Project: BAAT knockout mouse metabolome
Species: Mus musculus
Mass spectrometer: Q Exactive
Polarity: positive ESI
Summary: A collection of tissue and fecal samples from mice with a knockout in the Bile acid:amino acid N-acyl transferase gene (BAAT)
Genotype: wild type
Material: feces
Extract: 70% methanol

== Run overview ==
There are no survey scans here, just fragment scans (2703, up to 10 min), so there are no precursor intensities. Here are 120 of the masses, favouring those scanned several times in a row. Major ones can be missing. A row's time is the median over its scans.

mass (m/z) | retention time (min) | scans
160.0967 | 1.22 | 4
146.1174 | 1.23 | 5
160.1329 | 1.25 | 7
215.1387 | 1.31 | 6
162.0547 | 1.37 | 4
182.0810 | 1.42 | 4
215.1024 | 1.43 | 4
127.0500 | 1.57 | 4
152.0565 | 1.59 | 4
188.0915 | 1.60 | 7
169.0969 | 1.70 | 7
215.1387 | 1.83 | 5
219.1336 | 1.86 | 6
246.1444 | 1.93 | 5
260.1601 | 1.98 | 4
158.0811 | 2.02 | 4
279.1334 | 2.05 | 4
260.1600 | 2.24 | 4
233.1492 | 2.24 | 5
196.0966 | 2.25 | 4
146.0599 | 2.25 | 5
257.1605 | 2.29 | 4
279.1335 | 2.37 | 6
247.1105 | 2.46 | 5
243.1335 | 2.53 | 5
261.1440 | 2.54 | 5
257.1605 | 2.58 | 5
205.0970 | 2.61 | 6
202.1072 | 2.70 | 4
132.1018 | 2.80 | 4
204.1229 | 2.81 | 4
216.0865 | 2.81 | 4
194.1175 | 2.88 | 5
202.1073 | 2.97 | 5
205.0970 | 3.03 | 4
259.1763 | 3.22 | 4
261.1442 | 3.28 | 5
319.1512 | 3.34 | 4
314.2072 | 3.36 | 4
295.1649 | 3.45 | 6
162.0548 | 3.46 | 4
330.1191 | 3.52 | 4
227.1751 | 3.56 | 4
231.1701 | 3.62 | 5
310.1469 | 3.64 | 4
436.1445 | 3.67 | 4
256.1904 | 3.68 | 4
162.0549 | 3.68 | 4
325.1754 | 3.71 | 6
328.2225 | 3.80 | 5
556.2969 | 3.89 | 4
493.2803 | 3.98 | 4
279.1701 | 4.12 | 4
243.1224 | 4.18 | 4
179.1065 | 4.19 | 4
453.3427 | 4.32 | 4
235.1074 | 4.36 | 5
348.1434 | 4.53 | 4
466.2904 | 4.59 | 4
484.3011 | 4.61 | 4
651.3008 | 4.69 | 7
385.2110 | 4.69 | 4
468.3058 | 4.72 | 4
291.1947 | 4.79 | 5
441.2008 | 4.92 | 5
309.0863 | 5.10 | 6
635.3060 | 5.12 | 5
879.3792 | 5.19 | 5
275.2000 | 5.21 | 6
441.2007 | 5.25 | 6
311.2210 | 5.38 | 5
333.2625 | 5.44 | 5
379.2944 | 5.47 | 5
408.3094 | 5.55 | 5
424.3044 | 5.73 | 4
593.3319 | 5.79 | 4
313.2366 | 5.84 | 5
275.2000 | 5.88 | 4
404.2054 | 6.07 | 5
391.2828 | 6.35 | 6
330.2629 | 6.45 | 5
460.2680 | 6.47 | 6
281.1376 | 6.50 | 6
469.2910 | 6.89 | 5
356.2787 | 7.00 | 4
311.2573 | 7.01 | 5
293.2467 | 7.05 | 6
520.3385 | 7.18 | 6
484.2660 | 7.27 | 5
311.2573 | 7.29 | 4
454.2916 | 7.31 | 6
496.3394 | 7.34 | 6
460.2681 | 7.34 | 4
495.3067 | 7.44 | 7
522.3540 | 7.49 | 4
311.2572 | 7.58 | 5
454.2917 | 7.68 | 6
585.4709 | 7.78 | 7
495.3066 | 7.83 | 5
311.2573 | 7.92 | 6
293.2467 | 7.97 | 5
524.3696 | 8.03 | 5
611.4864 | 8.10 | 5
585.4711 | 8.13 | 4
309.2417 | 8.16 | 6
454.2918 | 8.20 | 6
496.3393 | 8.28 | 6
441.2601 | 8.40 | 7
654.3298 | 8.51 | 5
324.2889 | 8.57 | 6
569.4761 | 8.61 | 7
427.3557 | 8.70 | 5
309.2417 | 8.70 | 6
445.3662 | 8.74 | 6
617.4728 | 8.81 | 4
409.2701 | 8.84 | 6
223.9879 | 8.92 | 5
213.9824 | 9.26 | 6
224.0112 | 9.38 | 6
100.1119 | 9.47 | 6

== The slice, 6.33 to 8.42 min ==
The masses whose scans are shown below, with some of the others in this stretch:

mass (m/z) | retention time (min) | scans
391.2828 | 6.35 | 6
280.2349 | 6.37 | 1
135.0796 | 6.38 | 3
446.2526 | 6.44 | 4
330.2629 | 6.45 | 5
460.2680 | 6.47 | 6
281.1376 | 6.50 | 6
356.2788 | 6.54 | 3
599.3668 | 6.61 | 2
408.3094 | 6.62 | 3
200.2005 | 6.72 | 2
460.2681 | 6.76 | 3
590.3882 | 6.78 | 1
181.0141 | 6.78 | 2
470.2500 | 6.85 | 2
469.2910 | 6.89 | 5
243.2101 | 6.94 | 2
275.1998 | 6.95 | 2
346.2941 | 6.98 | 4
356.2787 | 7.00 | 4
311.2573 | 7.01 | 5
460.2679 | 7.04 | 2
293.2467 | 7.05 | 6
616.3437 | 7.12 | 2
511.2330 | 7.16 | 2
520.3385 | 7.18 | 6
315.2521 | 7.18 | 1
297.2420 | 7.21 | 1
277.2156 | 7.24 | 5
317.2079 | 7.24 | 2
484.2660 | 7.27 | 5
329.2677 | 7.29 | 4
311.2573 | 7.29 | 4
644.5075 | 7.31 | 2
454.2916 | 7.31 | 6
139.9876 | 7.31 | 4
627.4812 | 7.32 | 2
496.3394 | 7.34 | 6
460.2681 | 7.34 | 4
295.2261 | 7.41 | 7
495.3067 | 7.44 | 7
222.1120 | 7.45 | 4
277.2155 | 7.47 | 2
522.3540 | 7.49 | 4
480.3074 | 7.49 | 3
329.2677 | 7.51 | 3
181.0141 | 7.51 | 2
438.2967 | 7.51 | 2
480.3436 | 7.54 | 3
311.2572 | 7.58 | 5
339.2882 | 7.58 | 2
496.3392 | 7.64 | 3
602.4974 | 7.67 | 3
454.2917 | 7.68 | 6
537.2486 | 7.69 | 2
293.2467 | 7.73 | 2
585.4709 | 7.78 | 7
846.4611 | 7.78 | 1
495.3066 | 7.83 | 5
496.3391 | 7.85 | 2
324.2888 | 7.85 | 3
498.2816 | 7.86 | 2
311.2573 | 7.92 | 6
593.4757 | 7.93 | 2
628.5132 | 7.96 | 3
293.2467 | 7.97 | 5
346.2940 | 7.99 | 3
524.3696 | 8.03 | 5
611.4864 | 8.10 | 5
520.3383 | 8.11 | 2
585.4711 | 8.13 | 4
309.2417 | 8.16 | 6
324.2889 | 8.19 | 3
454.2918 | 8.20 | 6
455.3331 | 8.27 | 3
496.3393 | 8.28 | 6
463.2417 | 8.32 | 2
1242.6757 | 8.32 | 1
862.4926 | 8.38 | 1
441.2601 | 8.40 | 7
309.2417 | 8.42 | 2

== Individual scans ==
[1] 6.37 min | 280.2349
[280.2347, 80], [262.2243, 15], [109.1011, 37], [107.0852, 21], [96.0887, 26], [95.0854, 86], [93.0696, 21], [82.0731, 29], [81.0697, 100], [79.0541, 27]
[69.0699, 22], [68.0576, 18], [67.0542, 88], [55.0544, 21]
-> Ion formula C18H31O2+; adduct and structure open. Confidence 0.98. Class: Fatty Acyls. What was isolated is the M+1 isotope of that ion.

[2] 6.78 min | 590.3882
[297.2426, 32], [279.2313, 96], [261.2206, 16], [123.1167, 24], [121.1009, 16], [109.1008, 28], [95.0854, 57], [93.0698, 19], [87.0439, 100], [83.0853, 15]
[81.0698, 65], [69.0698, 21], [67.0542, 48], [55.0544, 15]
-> C30H56NO10+; most likely C30H52O10 as [M+NH4]+. No structure assigned. Confidence 0.76.
Peaks:
- 55.0544 C4H7+
- 67.0542 C5H7+
- 69.0698 C5H9+
- 81.0698 C6H9+
- 83.0853 C6H11+
- 87.0439 C4H7O2+
- 93.0698 C7H9+
- 95.0854 C7H11+
- 109.1008 C8H13+
- 121.1009 C9H13+
- 123.1167 C9H15+
- 261.2206 C18H29O+
- 279.2313 C18H31O2+
- 297.2426 C18H33O3+

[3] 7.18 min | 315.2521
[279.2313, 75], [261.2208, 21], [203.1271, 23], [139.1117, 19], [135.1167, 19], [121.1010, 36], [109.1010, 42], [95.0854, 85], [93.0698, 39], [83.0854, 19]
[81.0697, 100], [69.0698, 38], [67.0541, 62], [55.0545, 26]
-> A weak lead: FA 18:1;O2, C18H34O4, [M+H]+. Confidence 0.55.
Peaks:
- 55.0545 C4H7+
- 67.0541 C5H7+
- 69.0698 C5H9+
- 81.0697 C6H9+
- 83.0854 C6H11+
- 93.0698 C7H9+
- 95.0854 C7H11+
- 109.1010 C8H13+
- 121.1010 C9H13+
- 135.1167 C10H15+
- 139.1117 C9H15O+
- 203.1271 C10H19O4+
- 261.2208 C18H29O+ (3 H2O lost)
- 279.2313 C18H31O2+ (2 H2O lost)

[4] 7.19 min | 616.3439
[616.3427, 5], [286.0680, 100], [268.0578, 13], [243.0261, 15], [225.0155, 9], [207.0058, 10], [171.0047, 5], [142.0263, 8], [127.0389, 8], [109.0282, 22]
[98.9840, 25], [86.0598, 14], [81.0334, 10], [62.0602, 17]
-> Tentative composition C27H55NO12P+. Confidence 0.86.
Peaks:
- 62.0602 C2H8NO+
- 81.0334 C5H5O+
- 86.0598 C4H8NO+
- 98.9840 H4O4P+
- 109.0282 C6H5O2+
- 127.0389 C6H7O3+
- 142.0263 C2H9NO4P+
- 171.0047 C3H8O6P+
- 207.0058 C6H8O6P+
- 225.0155 C6H10O7P+
- 243.0261 C6H12O8P+
- 268.0578 C8H15NO7P+
- 286.0680 C8H17NO8P+
- 616.3427 C27H55NO12P+ (precursor)

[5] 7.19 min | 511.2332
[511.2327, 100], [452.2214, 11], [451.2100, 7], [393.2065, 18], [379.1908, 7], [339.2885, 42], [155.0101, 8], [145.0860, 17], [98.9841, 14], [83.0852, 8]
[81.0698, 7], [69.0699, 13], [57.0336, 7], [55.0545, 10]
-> Formula candidates: C24H40NaO8S+ 0.11. Mass differences fit C5H8O4 to 379.1908. By mass alone: 145.0860 C7H13O3+, 83.0852 C6H11+, 81.0698 C6H9+, 69.0699 C5H9+, 57.0336 C3H5O+, 55.0545 C4H7+.

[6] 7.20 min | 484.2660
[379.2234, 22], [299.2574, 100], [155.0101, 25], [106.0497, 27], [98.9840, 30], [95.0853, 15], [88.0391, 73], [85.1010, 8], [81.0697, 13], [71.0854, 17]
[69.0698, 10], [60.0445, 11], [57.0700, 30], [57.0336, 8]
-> A weak lead: LPS 15:0, C21H42NO9P, [M+H]+. Confidence 0.60.
Peaks:
- 57.0336 C3H5O+
- 57.0700 C4H9+
- 60.0445 C2H6NO+
- 69.0698 C5H9+
- 71.0854 C5H11+
- 81.0697 C6H9+
- 85.1010 C6H13+
- 88.0391 C3H6NO2+
- 95.0853 C7H11+
- 98.9840 H4O4P+
- 106.0497 C3H8NO3+
- 155.0101 C3H8O5P+
- 299.2574 C18H35O3+
- 379.2234 C18H36O6P+

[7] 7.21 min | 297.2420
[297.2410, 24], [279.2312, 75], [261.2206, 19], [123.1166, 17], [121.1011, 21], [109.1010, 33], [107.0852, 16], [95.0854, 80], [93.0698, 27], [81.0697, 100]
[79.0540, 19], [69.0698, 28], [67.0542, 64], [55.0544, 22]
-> Mass differences fit H2O to 279.2312, 2 H2O to 261.2206. By mass alone: 123.1166 C9H15+, 121.1011 C9H13+, 109.1010 C8H13+, 107.0852 C8H11+, 95.0854 C7H11+, 93.0698 C7H9+, 81.0697 C6H9+, 79.0540 C6H7+, 69.0698 C5H9+, 67.0542 C5H7+, 55.0544 C4H7+.

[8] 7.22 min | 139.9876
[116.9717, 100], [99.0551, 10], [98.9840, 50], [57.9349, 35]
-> Reads as inorganic or metal-containing ion. This scan alone may not settle the call. Confidence 0.78.

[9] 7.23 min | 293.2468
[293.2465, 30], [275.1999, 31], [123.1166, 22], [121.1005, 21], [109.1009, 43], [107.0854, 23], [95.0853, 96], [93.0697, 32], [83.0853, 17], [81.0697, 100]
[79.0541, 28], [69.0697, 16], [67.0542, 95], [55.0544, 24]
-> A weak lead: FA 18:3 methyl ester, C19H32O2, [M+H]+. Confidence 0.57.
Peaks:
- 55.0544 C4H7+
- 67.0542 C5H7+
- 69.0697 C5H9+
- 79.0541 C6H7+
- 81.0697 C6H9+
- 83.0853 C6H11+
- 93.0697 C7H9+
- 95.0853 C7H11+
- 107.0854 C8H11+
- 109.1009 C8H13+
- 121.1005 C9H13+
- 123.1166 C9H15+
- 293.2465 C19H33O2+ (precursor)

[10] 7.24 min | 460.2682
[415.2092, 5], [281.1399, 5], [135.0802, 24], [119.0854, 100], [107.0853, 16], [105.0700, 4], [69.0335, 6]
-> Tentative composition C26H38NO6+. This scan alone may not settle the call. Confidence 0.82.
Peaks:
- 69.0335 C4H5O+
- 105.0700 C8H9+
- 107.0853 C8H11+
- 119.0854 C9H11+
- 135.0802 C9H11O+
- 415.2092 C24H31O6+ (C2H7N lost)

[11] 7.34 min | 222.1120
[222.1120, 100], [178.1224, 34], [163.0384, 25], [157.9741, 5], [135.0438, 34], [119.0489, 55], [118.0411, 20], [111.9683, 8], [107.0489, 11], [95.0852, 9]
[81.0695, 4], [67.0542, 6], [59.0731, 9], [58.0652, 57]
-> Ion formula C12H16NO3+; adduct and structure open. Confidence 1.00.
Peaks:
- 58.0652 C3H8N+
- 67.0542 C5H7+
- 81.0695 C6H9+
- 95.0852 C7H11+
- 107.0489 C7H7O+
- 118.0411 C8H6O+•
- 119.0489 C8H7O+
- 135.0438 C8H7O2+ (C4H9NO lost)
- 163.0384 C9H7O3+ (C3H9N lost)
- 178.1224 C11H16NO+ (CO2 lost)
- 222.1120 C12H16NO3+ (precursor)

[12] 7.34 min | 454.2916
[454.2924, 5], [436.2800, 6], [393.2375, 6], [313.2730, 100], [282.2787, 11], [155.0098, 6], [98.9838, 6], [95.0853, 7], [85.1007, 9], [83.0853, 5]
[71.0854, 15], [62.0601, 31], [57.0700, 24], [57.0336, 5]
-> Level 3: LPE 16:0 | C21H44NO7P | [M+H]+.
Peaks:
- 57.0336 C3H5O+
- 57.0700 C4H9+
- 62.0601 C2H8NO+
- 71.0854 C5H11+
- 83.0853 C6H11+
- 85.1007 C6H13+
- 95.0853 C7H11+
- 98.9838 H4O4P+
- 155.0098 C3H8O5P+
- 282.2787 C18H36NO+
- 313.2730 C19H37O3+
- 393.2375 C19H38O6P+ (C2H7NO lost)
- 436.2800 C21H43NO6P+ (H2O lost)
- 454.2924 C21H45NO7P+ (precursor)

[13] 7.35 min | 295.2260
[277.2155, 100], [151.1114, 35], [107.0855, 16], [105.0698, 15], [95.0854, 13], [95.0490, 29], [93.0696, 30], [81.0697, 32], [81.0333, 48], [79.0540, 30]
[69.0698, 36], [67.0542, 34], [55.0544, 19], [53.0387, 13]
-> Ion formula C18H31O3+; adduct and structure open. Confidence 1.00. Class: Fatty Acyls.
Peaks:
- 53.0387 C4H5+
- 55.0544 C4H7+
- 67.0542 C5H7+
- 69.0698 C5H9+
- 79.0540 C6H7+
- 81.0333 C5H5O+
- 81.0697 C6H9+
- 93.0696 C7H9+
- 95.0490 C6H7O+
- 95.0854 C7H11+
- 105.0698 C8H9+
- 107.0855 C8H11+
- 151.1114 C10H15O+
- 277.2155 C18H29O2+ (H2O lost)

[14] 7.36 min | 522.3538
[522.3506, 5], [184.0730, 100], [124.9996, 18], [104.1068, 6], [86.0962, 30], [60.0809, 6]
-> Lipid: LPC 18:1 (C26H52NO7P, [M+H]+). The chain is known only by its carbons and double bonds.
Peaks:
- 60.0809 C3H10N+
- 86.0962 C5H12N+
- 104.1068 C5H14NO+
- 124.9996 C2H6O4P+
- 184.0730 C5H15NO4P+
- 522.3506 C26H53NO7P+ (precursor)

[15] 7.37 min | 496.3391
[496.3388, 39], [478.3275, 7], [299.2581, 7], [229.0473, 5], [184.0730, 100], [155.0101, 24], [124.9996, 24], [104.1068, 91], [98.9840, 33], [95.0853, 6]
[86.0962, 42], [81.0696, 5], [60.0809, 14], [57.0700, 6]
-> LPC 16:0, C24H50NO7P, [M+H]+; lysophosphatidylcholine by its class-specific fragments. Branching and the place of the chain on the backbone are not determined.
Peaks:
- 57.0700 C4H9+
- 60.0809 C3H10N+
- 81.0696 C6H9+
- 86.0962 C5H12N+
- 95.0853 C7H11+
- 98.9840 H4O4P+
- 104.1068 C5H14NO+
- 124.9996 C2H6O4P+
- 155.0101 C3H8O5P+
- 184.0730 C5H15NO4P+
- 229.0473 C6H14O7P+
- 299.2581 C18H35O3+
- 478.3275 C24H49NO6P+ (H2O lost)
- 496.3388 C24H51NO7P+ (precursor)

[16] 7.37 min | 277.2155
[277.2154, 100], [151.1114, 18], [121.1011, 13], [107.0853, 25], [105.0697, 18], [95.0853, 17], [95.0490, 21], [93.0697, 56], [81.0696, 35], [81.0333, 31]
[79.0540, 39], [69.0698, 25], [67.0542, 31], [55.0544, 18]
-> Ion formula C18H29O2+; adduct and structure open. Confidence 1.00.
Peaks:
- 55.0544 C4H7+
- 67.0542 C5H7+
- 69.0698 C5H9+
- 79.0540 C6H7+
- 81.0333 C5H5O+
- 81.0696 C6H9+
- 93.0697 C7H9+
- 95.0490 C6H7O+
- 95.0853 C7H11+
- 105.0697 C8H9+
- 107.0853 C8H11+
- 121.1011 C9H13+
- 151.1114 C10H15O+
- 277.2154 C18H29O2+ (precursor)

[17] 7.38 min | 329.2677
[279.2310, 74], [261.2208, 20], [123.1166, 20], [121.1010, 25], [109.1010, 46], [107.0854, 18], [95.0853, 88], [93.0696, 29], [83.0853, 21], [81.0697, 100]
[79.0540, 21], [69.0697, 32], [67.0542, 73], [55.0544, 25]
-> C19H37O4+; most likely C19H36O4 as [M+H]+. No structure assigned. Confidence 0.87.
Peaks:
- 55.0544 C4H7+
- 67.0542 C5H7+
- 69.0697 C5H9+
- 79.0540 C6H7+
- 81.0697 C6H9+
- 83.0853 C6H11+
- 93.0696 C7H9+
- 95.0853 C7H11+
- 107.0854 C8H11+
- 109.1010 C8H13+
- 121.1010 C9H13+
- 123.1166 C9H15+
- 261.2208 C18H29O+
- 279.2310 C18H31O2+

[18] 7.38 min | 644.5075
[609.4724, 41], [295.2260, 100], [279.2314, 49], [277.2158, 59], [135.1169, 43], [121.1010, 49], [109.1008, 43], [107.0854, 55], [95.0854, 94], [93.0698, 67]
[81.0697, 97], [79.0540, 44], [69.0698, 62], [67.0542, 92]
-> C36H70NO8+; most likely C36H66O8 as [M+NH4]+. No structure assigned. Confidence 0.95. Class: Fatty Acyls.
Peaks:
- 67.0542 C5H7+
- 69.0698 C5H9+
- 79.0540 C6H7+
- 81.0697 C6H9+
- 93.0698 C7H9+
- 95.0854 C7H11+
- 107.0854 C8H11+
- 109.1008 C8H13+
- 121.1010 C9H13+
- 135.1169 C10H15+
- 277.2158 C18H29O2+
- 279.2314 C18H31O2+
- 295.2260 C18H31O3+
- 609.4724 C36H65O7+ (H2O + NH3 lost)

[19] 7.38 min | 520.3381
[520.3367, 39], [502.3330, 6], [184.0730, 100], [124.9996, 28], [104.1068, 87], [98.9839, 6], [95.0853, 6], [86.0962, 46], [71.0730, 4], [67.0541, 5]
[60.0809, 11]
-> [M+H]+ of LPC 18:2, C26H50NO7P (rule-based lipid annotation).
Peaks:
- 60.0809 C3H10N+
- 67.0541 C5H7+
- 86.0962 C5H12N+
- 95.0853 C7H11+
- 98.9839 H4O4P+
- 104.1068 C5H14NO+
- 124.9996 C2H6O4P+
- 184.0730 C5H15NO4P+
- 520.3367 C26H51NO7P+ (precursor)

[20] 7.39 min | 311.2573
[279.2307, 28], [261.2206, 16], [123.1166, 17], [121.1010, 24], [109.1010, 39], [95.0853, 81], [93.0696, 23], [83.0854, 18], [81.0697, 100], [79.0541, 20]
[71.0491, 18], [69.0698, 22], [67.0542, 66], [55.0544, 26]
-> Ion formula C19H35O3+; adduct and structure open. Confidence 1.00. Class: Fatty Acyls.
Peaks:
- 55.0544 C4H7+
- 67.0542 C5H7+
- 69.0698 C5H9+
- 71.0491 C4H7O+
- 79.0541 C6H7+
- 81.0697 C6H9+
- 83.0854 C6H11+
- 93.0696 C7H9+
- 95.0853 C7H11+
- 109.1010 C8H13+
- 121.1010 C9H13+
- 123.1166 C9H15+
- 261.2206 C18H29O+
- 279.2307 C18H31O2+ (CH4O lost)

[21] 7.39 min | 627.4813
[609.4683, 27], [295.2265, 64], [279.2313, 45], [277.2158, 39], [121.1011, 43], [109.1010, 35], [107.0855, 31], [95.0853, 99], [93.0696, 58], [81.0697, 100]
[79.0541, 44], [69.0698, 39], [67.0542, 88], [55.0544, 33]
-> Elutes with scan 18, and the two masses fit one molecule, C36H66O8, as [M+NH4]+ there and [M+H]+ here. That would make the ion C36H67O8+.
Peaks:
- 55.0544 C4H7+
- 67.0542 C5H7+
- 69.0698 C5H9+
- 79.0541 C6H7+
- 81.0697 C6H9+
- 93.0696 C7H9+
- 95.0853 C7H11+
- 107.0855 C8H11+
- 109.1010 C8H13+
- 121.1011 C9H13+
- 277.2158 C18H29O2+
- 279.2313 C18H31O2+
- 295.2265 C18H31O3+

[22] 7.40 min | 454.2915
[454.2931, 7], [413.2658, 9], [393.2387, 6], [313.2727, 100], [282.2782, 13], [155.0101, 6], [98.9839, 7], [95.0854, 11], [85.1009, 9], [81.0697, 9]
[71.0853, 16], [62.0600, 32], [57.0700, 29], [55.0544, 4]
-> Lipid: LPE 16:0 (C21H44NO7P, [M+H]+).
Peaks:
- 55.0544 C4H7+
- 57.0700 C4H9+
- 62.0600 C2H8NO+
- 71.0853 C5H11+
- 81.0697 C6H9+
- 85.1009 C6H13+
- 95.0854 C7H11+
- 98.9839 H4O4P+
- 155.0101 C3H8O5P+
- 282.2782 C18H36NO+
- 313.2727 C19H37O3+
- 393.2387 C19H38O6P+ (C2H7NO lost)
- 413.2658 C19H42O7P+ (C2H3N lost)
- 454.2931 C21H45NO7P+ (precursor)

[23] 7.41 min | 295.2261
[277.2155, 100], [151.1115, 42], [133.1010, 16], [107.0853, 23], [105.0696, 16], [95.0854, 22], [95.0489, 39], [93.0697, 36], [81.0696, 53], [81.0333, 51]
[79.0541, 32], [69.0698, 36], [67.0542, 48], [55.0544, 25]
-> Ion formula C18H31O3+; adduct and structure open. Confidence 1.00.
Peaks:
- 55.0544 C4H7+
- 67.0542 C5H7+
- 69.0698 C5H9+
- 79.0541 C6H7+
- 81.0333 C5H5O+
- 81.0696 C6H9+
- 93.0697 C7H9+
- 95.0489 C6H7O+
- 95.0854 C7H11+
- 105.0696 C8H9+
- 107.0853 C8H11+
- 133.1010 C10H13+
- 151.1115 C10H15O+
- 277.2155 C18H29O2+ (H2O lost)

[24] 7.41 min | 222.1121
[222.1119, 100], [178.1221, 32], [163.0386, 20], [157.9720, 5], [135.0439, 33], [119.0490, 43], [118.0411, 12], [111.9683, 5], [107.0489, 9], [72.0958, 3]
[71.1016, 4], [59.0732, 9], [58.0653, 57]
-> Ion formula C12H16NO3+; adduct and structure open. Confidence 1.00.
Peaks:
- 58.0653 C3H8N+
- 107.0489 C7H7O+
- 118.0411 C8H6O+•
- 119.0490 C8H7O+
- 135.0439 C8H7O2+ (C4H9NO lost)
- 163.0386 C9H7O3+ (C3H9N lost)
- 178.1221 C11H16NO+ (CO2 lost)
- 222.1119 C12H16NO3+ (precursor)

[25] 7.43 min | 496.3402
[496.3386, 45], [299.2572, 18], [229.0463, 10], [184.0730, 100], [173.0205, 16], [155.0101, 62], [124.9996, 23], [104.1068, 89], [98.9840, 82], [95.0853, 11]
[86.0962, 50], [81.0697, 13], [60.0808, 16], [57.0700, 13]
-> lysophosphatidylcholine; LPC 16:0; C24H50NO7P; [M+H]+. The spectrum gives chain length, not branching or attachment site.
Peaks:
- 57.0700 C4H9+
- 60.0808 C3H10N+
- 81.0697 C6H9+
- 86.0962 C5H12N+
- 95.0853 C7H11+
- 98.9840 H4O4P+
- 104.1068 C5H14NO+
- 124.9996 C2H6O4P+
- 155.0101 C3H8O5P+
- 173.0205 C3H10O6P+
- 184.0730 C5H15NO4P+
- 229.0463 C6H14O7P+
- 299.2572 C18H35O3+
- 496.3386 C24H51NO7P+ (precursor)

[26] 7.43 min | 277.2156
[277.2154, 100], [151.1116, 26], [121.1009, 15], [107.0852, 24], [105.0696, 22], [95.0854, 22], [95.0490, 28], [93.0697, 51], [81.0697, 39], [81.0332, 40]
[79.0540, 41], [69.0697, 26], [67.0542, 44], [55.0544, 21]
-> Ion formula C18H29O2+; adduct and structure open. Confidence 1.00.
Peaks:
- 55.0544 C4H7+
- 67.0542 C5H7+
- 69.0697 C5H9+
- 79.0540 C6H7+
- 81.0332 C5H5O+
- 81.0697 C6H9+
- 93.0697 C7H9+
- 95.0490 C6H7O+
- 95.0854 C7H11+
- 105.0696 C8H9+
- 107.0852 C8H11+
- 121.1009 C9H13+
- 151.1116 C10H15O+
- 277.2154 C18H29O2+ (precursor)

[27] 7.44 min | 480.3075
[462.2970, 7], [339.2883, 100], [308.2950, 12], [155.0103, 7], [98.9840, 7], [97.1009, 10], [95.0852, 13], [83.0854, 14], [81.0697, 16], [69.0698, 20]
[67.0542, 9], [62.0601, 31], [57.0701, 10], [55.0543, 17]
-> Lipid: LPE 18:1 (C23H46NO7P, [M+H]+). Double-bond position and branching are not determined.
Peaks:
- 55.0543 C4H7+
- 57.0701 C4H9+
- 62.0601 C2H8NO+
- 67.0542 C5H7+
- 69.0698 C5H9+
- 81.0697 C6H9+
- 83.0854 C6H11+
- 95.0852 C7H11+
- 97.1009 C7H13+
- 98.9840 H4O4P+
- 155.0103 C3H8O5P+
- 308.2950 C20H38NO+
- 339.2883 C21H39O3+
- 462.2970 C23H45NO6P+ (H2O lost)

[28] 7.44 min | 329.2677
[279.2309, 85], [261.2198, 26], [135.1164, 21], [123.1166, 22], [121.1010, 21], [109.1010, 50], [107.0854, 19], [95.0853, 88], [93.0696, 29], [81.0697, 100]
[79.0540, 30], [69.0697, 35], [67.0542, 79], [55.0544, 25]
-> C19H37O4+; most likely C19H36O4 as [M+H]+. No structure assigned. Confidence 0.87.
Peaks:
- 55.0544 C4H7+
- 67.0542 C5H7+
- 69.0697 C5H9+
- 79.0540 C6H7+
- 81.0697 C6H9+
- 93.0696 C7H9+
- 95.0853 C7H11+
- 107.0854 C8H11+
- 109.1010 C8H13+
- 121.1010 C9H13+
- 123.1166 C9H15+
- 135.1164 C10H15+
- 261.2198 C18H29O+
- 279.2309 C18H31O2+

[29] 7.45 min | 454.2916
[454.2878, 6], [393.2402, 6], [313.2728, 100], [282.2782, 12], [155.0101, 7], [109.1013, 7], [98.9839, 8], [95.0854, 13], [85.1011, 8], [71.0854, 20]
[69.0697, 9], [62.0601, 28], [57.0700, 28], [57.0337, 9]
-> [M+H]+ of LPE 16:0, C21H44NO7P (rule-based lipid annotation). Branching and the place of the chain on the backbone are not determined.
Peaks:
- 57.0337 C3H5O+
- 57.0700 C4H9+
- 62.0601 C2H8NO+
- 69.0697 C5H9+
- 71.0854 C5H11+
- 85.1011 C6H13+
- 95.0854 C7H11+
- 98.9839 H4O4P+
- 109.1013 C8H13+
- 155.0101 C3H8O5P+
- 282.2782 C18H36NO+
- 313.2728 C19H37O3+
- 393.2402 C19H38O6P+ (C2H7NO lost)
- 454.2878 C21H45NO7P+ (precursor)

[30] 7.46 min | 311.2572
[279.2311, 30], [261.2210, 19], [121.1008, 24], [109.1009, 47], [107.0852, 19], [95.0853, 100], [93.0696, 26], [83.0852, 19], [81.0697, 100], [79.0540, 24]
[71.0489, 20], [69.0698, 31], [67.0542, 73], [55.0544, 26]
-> Ion formula C19H35O3+; adduct and structure open. Confidence 1.00. Class: Fatty Acyls.
Peaks:
- 55.0544 C4H7+
- 67.0542 C5H7+
- 69.0698 C5H9+
- 71.0489 C4H7O+
- 79.0540 C6H7+
- 81.0697 C6H9+
- 83.0852 C6H11+
- 93.0696 C7H9+
- 95.0853 C7H11+
- 107.0852 C8H11+
- 109.1009 C8H13+
- 121.1008 C9H13+
- 261.2210 C18H29O+
- 279.2311 C18H31O2+ (CH4O lost)

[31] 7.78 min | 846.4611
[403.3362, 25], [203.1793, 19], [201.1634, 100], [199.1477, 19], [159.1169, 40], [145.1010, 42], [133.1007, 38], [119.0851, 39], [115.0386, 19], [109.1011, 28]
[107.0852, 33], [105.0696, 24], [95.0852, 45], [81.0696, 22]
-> Tentative composition C45H68NO14+. Confidence 0.84.
Peaks:
- 81.0696 C6H9+
- 95.0852 C7H11+
- 105.0696 C8H9+
- 107.0852 C8H11+
- 109.1011 C8H13+
- 115.0386 C5H7O3+
- 119.0851 C9H11+
- 133.1007 C10H13+
- 145.1010 C11H13+
- 159.1169 C12H15+
- 199.1477 C15H19+
- 201.1634 C15H21+
- 203.1793 C15H23+
- 403.3362 C30H43+

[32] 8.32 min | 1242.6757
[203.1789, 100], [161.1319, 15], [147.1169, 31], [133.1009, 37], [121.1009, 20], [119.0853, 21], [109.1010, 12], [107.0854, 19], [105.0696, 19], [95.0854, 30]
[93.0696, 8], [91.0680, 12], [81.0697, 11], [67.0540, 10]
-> By mass alone: 161.1319 C12H17+, 147.1169 C11H15+, 133.1009 C10H13+, 121.1009 C9H13+, 119.0853 C9H11+, 109.1010 C8H13+, 107.0854 C8H11+, 105.0696 C8H9+, 95.0854 C7H11+, 93.0696 C7H9+, 81.0697 C6H9+, 67.0540 C5H7+.

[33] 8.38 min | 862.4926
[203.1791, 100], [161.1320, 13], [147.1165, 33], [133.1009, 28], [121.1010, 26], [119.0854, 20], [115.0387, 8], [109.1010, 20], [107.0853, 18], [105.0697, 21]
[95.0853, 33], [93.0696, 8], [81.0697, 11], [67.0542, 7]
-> Tentative composition C46H72NO14+. Confidence 0.56.
Peaks:
- 67.0542 C5H7+
- 81.0697 C6H9+
- 93.0696 C7H9+
- 95.0853 C7H11+
- 105.0697 C8H9+
- 107.0853 C8H11+
- 109.1010 C8H13+
- 115.0387 C5H7O3+
- 119.0854 C9H11+
- 121.1010 C9H13+
- 133.1009 C10H13+
- 147.1165 C11H15+
- 161.1320 C12H17+
- 203.1791 C15H23+

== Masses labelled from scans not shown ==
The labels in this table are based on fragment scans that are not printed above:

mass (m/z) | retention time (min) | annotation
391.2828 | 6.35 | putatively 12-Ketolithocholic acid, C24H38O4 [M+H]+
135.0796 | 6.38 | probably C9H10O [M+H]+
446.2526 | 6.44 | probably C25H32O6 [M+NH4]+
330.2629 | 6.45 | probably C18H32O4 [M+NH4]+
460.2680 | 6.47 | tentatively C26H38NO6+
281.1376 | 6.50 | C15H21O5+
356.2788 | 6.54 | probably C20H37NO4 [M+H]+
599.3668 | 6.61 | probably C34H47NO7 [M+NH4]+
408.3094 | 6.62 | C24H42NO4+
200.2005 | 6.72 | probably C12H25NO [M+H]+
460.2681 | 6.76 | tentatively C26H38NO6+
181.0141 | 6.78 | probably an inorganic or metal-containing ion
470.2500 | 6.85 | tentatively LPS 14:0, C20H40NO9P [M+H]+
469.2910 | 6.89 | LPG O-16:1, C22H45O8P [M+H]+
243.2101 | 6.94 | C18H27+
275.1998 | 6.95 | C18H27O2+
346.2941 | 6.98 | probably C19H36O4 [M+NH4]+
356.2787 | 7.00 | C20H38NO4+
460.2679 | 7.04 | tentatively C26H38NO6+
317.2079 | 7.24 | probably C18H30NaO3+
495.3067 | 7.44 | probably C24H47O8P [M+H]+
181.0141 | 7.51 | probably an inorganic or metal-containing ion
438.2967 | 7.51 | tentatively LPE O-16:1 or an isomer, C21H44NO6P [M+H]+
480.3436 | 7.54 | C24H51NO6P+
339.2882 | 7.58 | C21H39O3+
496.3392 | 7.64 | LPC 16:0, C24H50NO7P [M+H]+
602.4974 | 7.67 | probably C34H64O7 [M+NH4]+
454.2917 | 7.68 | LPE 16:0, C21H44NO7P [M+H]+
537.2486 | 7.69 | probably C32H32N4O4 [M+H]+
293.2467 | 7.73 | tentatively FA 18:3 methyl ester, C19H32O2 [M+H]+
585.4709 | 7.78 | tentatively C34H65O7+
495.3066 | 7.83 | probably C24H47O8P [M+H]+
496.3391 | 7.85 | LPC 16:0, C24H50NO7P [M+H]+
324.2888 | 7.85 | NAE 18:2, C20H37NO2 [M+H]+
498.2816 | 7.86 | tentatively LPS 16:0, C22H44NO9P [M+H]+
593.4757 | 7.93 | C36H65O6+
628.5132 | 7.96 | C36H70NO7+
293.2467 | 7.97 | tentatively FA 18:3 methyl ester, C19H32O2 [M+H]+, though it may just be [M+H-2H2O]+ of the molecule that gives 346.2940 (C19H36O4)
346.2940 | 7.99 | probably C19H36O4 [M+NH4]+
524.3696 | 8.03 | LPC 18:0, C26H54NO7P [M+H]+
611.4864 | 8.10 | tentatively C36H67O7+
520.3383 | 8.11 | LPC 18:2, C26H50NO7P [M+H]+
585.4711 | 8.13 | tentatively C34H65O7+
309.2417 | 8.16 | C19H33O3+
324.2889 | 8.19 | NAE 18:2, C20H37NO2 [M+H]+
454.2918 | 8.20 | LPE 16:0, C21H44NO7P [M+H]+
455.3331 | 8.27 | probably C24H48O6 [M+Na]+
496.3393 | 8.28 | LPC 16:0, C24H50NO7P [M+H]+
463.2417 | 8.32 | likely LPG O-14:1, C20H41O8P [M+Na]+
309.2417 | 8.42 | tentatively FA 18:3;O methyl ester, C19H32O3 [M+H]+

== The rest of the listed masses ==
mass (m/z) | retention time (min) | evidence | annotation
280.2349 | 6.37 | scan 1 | perhaps an isotope peak of C18H31O2+
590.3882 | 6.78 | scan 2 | probably C30H52O10 [M+NH4]+
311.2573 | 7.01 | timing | probably [M+H-H2O]+ of the molecule that gives 346.2941 (C19H36O4)
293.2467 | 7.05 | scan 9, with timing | tentatively FA 18:3 methyl ester, C19H32O2 [M+H]+, though it may just be [M+H-2H2O]+ of the molecule that gives 346.2941 (C19H36O4)
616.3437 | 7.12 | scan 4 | tentatively C27H55NO12P+
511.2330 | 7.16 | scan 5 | unlabelled
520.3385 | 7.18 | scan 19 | LPC 18:2, C26H50NO7P [M+H]+
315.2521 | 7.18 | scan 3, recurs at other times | tentatively FA 18:1;O2, C18H34O4 [M+H]+ (perhaps background, or a peak's tail)
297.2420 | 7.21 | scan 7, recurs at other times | unlabelled (perhaps background, or a peak's tail)
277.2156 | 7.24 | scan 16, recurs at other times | C18H29O2+ (perhaps background, or a peak's tail)
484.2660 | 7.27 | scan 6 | tentatively LPS 15:0, C21H42NO9P [M+H]+
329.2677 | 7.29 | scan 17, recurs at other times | probably C19H36O4 [M+H]+ (perhaps background, or a peak's tail)
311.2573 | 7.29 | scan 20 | C19H35O3+
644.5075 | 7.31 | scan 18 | probably C36H66O8 [M+NH4]+
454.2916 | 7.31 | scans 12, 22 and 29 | LPE 16:0, C21H44NO7P [M+H]+
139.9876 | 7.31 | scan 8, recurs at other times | probably an inorganic or metal-containing ion (perhaps background, or a peak's tail)
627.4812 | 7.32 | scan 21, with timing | probably [M+H]+ of the molecule that gives 644.5075 (C36H66O8)
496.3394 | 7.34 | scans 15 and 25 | LPC 16:0, C24H50NO7P [M+H]+
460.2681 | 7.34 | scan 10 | tentatively C26H38NO6+
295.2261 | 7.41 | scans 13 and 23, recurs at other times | C18H31O3+ (perhaps background, or a peak's tail)
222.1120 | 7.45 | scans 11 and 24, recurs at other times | C12H16NO3+ (perhaps background, or a peak's tail)
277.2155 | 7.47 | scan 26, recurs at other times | C18H29O2+ (perhaps background, or a peak's tail)
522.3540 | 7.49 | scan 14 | LPC 18:1, C26H52NO7P [M+H]+
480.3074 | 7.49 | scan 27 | LPE 18:1, C23H46NO7P [M+H]+
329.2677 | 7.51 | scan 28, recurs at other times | probably C19H36O4 [M+H]+ (perhaps background, or a peak's tail)
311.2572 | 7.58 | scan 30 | C19H35O3+
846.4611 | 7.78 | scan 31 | tentatively C45H68NO14+
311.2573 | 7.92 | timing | probably [M+H-H2O]+ of the molecule that gives 346.2940 (C19H36O4)
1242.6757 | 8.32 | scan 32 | unlabelled
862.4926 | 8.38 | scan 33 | tentatively C46H72NO14+
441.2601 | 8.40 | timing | probably [M+H]+ of the molecule that gives 463.2417 (likely LPG O-14:1)

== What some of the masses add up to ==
- At 6.98 min, 2 masses probably come from one molecule, C19H36O4: 346.2941 [M+NH4]+ and 311.2573 [M+H-H2O]+.
- At 7.31 min, 2 masses probably come from one molecule, C36H66O8: 644.5075 [M+NH4]+ and 627.4812 [M+H]+.
- At 7.99 min, 2 masses probably come from one molecule, C19H36O4: 346.2940 [M+NH4]+ and 311.2573 [M+H-H2O]+.
- At 8.32 min, 2 masses probably come from one molecule, likely LPG O-14:1 (C20H41O8P): 463.2417 [M+Na]+ and 441.2601 [M+H]+.